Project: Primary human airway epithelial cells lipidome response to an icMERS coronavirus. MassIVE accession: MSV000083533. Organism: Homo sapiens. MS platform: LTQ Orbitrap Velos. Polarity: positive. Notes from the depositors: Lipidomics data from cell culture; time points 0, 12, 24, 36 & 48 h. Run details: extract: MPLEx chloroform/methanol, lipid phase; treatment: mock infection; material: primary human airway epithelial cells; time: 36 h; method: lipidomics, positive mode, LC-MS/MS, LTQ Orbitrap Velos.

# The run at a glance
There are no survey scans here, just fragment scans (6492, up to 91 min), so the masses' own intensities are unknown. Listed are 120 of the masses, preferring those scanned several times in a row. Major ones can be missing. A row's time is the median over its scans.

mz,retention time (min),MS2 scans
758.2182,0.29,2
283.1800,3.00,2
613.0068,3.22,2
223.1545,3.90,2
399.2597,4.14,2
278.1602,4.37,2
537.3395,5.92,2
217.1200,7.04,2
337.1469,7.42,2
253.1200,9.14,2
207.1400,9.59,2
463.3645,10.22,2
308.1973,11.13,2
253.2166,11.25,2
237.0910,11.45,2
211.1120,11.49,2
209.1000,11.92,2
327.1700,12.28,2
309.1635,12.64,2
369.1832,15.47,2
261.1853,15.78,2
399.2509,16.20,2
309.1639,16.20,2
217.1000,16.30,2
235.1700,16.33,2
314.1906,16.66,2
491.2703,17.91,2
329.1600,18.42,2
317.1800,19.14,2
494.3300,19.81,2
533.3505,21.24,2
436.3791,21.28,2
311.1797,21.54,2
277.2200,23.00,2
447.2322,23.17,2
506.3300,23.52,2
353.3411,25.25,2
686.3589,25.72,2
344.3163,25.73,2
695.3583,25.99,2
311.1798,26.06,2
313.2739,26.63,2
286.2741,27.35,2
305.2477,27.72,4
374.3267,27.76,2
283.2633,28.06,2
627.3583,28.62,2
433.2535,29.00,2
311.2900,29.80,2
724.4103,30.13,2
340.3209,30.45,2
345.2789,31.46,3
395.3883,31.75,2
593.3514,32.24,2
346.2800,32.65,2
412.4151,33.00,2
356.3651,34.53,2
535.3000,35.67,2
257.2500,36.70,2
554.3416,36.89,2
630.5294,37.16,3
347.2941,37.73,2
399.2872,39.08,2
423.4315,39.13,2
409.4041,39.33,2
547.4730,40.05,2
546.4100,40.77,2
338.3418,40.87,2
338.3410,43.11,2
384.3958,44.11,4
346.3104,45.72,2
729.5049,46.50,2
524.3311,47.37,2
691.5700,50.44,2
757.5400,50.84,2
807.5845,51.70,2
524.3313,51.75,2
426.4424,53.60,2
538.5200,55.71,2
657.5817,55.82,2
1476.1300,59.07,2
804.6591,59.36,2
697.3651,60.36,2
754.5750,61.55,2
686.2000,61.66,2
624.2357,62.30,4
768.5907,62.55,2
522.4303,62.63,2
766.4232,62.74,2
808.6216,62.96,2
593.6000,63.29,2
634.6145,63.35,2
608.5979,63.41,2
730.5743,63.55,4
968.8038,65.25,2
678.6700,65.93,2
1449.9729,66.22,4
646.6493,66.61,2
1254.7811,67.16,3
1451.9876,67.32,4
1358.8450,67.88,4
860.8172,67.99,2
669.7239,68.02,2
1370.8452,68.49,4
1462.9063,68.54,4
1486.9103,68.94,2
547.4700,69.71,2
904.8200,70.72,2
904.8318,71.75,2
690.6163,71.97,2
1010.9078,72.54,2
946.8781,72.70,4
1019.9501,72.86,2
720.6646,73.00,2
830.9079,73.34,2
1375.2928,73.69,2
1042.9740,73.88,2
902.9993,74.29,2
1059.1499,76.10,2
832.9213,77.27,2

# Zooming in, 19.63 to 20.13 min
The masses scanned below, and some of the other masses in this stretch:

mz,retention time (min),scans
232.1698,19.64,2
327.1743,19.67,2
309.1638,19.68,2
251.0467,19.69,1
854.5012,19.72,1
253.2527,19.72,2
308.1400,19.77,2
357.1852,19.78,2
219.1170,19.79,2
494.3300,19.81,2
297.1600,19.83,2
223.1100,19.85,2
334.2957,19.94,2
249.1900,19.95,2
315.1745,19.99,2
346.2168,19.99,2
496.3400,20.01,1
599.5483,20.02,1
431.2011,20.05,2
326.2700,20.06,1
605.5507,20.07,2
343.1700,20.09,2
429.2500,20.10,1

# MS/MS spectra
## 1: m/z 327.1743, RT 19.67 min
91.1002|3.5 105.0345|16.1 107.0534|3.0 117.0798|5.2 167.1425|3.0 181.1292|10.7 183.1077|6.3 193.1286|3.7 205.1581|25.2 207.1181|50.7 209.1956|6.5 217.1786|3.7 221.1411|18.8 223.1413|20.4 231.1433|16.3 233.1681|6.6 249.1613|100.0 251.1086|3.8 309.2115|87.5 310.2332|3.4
Composition C24H23O+; not identified further. This scan alone may not settle the call.

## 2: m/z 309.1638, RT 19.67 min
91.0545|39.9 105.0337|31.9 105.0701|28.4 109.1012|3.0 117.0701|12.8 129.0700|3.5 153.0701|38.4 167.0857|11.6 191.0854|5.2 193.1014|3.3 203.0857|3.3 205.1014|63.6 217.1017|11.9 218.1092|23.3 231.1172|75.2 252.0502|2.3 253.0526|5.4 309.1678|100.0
Composition C24H21+; not identified further. Estimated probability 1.00.
Peak formulas, by exact mass:
  91.0545 C7H7+
  105.0701 C8H9+
  109.1012 C8H13+
  117.0701 C9H9+
  129.0700 C10H9+
  153.0701 C12H9+
  167.0857 C13H11+
  191.0854 C15H11+
  193.1014 C15H13+
  203.0857 C16H11+
  205.1014 C16H13+
  217.1017 C17H13+ (loss of C7H8)
  218.1092 C17H14+•
  231.1172 C18H15+ (loss of C6H6)
  309.1678 C24H21+ precursor

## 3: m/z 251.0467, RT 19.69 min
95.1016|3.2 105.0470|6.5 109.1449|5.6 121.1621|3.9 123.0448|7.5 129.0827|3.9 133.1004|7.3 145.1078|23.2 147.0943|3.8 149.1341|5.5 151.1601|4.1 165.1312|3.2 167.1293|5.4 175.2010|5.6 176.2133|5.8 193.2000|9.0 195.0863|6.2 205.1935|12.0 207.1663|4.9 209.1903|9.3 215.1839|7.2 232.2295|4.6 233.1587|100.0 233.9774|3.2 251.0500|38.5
Small ions: 123.0448 C7H7O2+.

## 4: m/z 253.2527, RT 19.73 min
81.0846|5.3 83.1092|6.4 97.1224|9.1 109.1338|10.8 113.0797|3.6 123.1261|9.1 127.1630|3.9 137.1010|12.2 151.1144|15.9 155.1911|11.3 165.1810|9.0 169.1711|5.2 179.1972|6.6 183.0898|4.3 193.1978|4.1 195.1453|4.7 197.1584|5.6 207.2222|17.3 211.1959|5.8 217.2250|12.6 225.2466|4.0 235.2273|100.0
Composition C17H33O+; not identified further. This scan alone may not settle the call. Much of the strong signal is not assigned to this ion.

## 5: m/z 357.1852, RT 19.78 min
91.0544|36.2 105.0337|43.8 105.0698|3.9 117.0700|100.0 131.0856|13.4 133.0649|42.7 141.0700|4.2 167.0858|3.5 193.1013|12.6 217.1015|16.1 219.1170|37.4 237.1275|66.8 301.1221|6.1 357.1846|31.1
Composition C25H25O2+; not identified further. Estimated probability 0.95.
Peak formulas, by exact mass:
  91.0544 C7H7+
  105.0337 C7H5O+
  117.0700 C9H9+
  131.0856 C10H11+
  133.0649 C9H9O+
  141.0700 C11H9+
  193.1013 C15H13+
  217.1015 C17H13+
  219.1170 C17H15+
  237.1275 C17H17O+
  301.1221 C21H17O2+ (loss of C4H8)
  357.1846 C25H25O2+ precursor

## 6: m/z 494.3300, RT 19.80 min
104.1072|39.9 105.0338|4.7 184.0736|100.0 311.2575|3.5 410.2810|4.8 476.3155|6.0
Tentative formulas, best first: C28H48NO4S+ 0.76. Under C28H48NO4S+: assigned ions: 105.0338 C7H5O+, 104.1072 C5H14NO+.

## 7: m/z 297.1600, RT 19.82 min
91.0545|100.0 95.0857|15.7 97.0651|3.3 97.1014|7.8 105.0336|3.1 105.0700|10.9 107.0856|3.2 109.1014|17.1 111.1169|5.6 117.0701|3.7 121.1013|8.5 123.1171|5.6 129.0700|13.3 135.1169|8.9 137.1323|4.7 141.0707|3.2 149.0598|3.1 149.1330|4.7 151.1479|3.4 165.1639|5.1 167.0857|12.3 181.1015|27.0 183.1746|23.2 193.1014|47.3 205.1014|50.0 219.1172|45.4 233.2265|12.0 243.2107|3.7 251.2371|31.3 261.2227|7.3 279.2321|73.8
Small ions: 165.1639 C12H21+, 135.1169 C10H15+, 129.0700 C10H9+, 123.1171 C9H15+, 121.1013 C9H13+, 111.1169 C8H15+, 109.1014 C8H13+, 105.0700 C8H9+, 97.1014 C7H13+, 95.0857 C7H11+, 91.0545 C7H7+.

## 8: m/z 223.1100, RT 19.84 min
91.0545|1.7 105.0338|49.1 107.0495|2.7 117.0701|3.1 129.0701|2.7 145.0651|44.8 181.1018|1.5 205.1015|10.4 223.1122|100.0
Ion C16H15O+, likely [M+H]+ of C16H14O; structure open. Estimated probability 0.87.
Peak formulas, by exact mass:
  105.0338 C7H5O+
  107.0495 C7H7O+
  117.0701 C9H9+
  129.0701 C10H9+ (loss of C6H6O)
  145.0651 C10H9O+ (loss of C6H6)
  205.1015 C16H13+ (loss of H2O)
  223.1122 C16H15O+ precursor
Possible structures for C16H14O [M+H]+ (probability):
  0.07 Dypnone, CC(=CC(=O)c1ccccc1)c1ccccc1
  0.07 3-(4-methylphenyl)-1-phenylprop-2-en-1-one, Cc1ccc(C=CC(=O)c2ccccc2)cc1
  0.07 3-cyclohepta-1,3,6-trien-1-yl-1-phenylprop-2-en-1-one, O=C(C=CC1=CC=CCC=C1)c1ccccc1
  0.03 3-cyclohepta-1,4,6-trien-1-yl-1-phenylprop-2-en-1-one, O=C(C=CC1=CCC=CC=C1)c1ccccc1
  0.76 none of these

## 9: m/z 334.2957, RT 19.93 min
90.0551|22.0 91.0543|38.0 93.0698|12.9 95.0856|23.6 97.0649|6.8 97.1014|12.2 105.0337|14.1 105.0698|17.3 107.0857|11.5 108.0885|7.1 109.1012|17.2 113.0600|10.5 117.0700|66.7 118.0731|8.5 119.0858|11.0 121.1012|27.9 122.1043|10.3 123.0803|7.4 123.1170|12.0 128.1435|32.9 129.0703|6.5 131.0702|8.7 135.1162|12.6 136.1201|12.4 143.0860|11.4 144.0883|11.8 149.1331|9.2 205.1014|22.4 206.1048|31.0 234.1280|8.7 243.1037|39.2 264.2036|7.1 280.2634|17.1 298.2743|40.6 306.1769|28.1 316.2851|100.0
Best ion formula, uncertain: C18H40NO4+. Estimated probability 0.86.
Peak formulas, by exact mass:
  90.0551 C3H8NO2+
  91.0543 C7H7+
  93.0698 C7H9+
  95.0856 C7H11+
  97.0649 C6H9O+
  97.1014 C7H13+
  105.0698 C8H9+
  107.0857 C8H11+
  109.1012 C8H13+
  113.0600 C6H9O2+
  117.0700 C9H9+
  119.0858 C9H11+
  121.1012 C9H13+
  123.0803 C8H11O+
  123.1170 C9H15+
  128.1435 C8H18N+
  131.0702 C6H11O3+
  135.1162 C10H15+
  149.1331 C11H17+
  280.2634 C18H34NO+ (loss of 3 H2O)
  298.2743 C18H36NO2+ (loss of 2 H2O)
  316.2851 C18H38NO3+ (loss of H2O)

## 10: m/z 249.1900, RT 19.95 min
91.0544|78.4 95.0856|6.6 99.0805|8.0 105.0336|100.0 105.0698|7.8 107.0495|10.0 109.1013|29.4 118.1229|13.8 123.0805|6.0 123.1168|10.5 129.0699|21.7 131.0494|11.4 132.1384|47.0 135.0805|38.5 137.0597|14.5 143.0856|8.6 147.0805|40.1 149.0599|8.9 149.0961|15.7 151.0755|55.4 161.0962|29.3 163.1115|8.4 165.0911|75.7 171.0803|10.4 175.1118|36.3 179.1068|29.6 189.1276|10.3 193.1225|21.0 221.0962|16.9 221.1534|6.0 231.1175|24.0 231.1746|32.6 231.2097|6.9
Not annotated.

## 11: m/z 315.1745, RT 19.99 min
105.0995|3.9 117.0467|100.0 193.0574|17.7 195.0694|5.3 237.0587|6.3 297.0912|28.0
Best ion formula, uncertain: C23H23O+. This scan alone may not settle the call. Much of the strong signal is not assigned to this ion.

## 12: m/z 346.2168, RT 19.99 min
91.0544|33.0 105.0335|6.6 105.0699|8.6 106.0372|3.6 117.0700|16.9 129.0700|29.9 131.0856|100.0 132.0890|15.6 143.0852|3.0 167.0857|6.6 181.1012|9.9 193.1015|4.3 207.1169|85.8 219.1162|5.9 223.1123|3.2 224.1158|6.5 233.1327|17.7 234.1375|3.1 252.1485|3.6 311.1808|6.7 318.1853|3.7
Best ion formula, uncertain: C24H28NO+. Estimated probability 0.82.
Peak formulas, by exact mass:
  91.0544 C7H7+
  105.0335 C7H5O+
  105.0699 C8H9+
  117.0700 C9H9+
  129.0700 C10H9+
  131.0856 C10H11+
  167.0857 C13H11+
  181.1012 C14H13+
  193.1015 C15H13+
  207.1169 C16H15+
  219.1162 C17H15+
  233.1327 C18H17+
  311.1808 C24H23+ (loss of H2O + NH3)

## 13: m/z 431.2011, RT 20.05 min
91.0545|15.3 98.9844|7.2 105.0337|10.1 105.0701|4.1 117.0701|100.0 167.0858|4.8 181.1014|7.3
Tentative formulas, best first: C31H27O2+ 0.63. Under C31H27O2+: assigned ions: 181.1014 C14H13+, 167.0858 C13H11+, 117.0701 C9H9+, 105.0701 C8H9+, 105.0337 C7H5O+, 91.0545 C7H7+.

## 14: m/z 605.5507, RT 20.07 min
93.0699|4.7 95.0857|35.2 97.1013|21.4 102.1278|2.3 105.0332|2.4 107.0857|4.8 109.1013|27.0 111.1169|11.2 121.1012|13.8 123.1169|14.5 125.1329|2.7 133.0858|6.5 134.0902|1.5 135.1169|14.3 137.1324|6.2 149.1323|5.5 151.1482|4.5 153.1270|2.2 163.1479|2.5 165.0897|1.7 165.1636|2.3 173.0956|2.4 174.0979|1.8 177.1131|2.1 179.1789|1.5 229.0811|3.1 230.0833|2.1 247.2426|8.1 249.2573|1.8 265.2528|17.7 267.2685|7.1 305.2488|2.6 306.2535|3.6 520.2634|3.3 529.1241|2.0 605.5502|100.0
Composition C39H73O4+; not identified further. Estimated probability 1.00.
Peak formulas, by exact mass:
  93.0699 C7H9+
  95.0857 C7H11+
  97.1013 C7H13+
  105.0332 C7H5O+
  107.0857 C8H11+
  109.1013 C8H13+
  111.1169 C8H15+
  121.1012 C9H13+
  123.1169 C9H15+
  125.1329 C9H17+
  135.1169 C10H15+
  137.1324 C10H17+
  149.1323 C11H17+
  151.1482 C11H19+
  153.1270 C10H17O+
  163.1479 C12H19+
  165.1636 C12H21+
  173.0956 C12H13O+
  179.1789 C13H23+
  247.2426 C18H31+
  249.2573 C18H33+
  265.2528 C18H33O+
  267.2685 C18H35O+
  305.2488 C20H33O2+
  605.5502 C39H73O4+ precursor

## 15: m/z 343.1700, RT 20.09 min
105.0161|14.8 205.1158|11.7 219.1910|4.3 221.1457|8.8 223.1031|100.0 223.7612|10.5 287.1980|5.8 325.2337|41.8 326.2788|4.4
Best ion formula, uncertain: C24H23O2+. This scan alone may not settle the call. Much of the strong signal is not assigned to this ion.

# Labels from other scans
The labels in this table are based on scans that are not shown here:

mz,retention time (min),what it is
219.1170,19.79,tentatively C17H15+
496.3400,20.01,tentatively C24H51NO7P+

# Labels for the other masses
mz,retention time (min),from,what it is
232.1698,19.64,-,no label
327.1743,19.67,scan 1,probably C24H23O+
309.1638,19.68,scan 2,C24H21+
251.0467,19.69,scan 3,no label
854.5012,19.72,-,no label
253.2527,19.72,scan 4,probably C17H33O+ (the spectrum may be mixed)
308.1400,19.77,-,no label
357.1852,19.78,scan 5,C25H25O2+
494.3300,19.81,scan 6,no label
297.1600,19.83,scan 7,no label
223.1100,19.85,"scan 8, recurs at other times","probably C16H14O [M+H]+ (perhaps background, or a peak's tail)"
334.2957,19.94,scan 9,tentatively C18H40NO4+
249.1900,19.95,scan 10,no label
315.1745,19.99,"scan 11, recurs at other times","tentatively C23H23O+ (the spectrum may be mixed) (perhaps background, or a peak's tail)"
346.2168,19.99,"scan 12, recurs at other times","tentatively C24H28NO+ (perhaps background, or a peak's tail)"
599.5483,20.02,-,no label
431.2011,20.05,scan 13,no label
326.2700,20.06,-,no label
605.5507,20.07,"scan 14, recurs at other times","C39H73O4+ (perhaps background, or a peak's tail)"
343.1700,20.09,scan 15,tentatively C24H23O2+ (the spectrum may be mixed)
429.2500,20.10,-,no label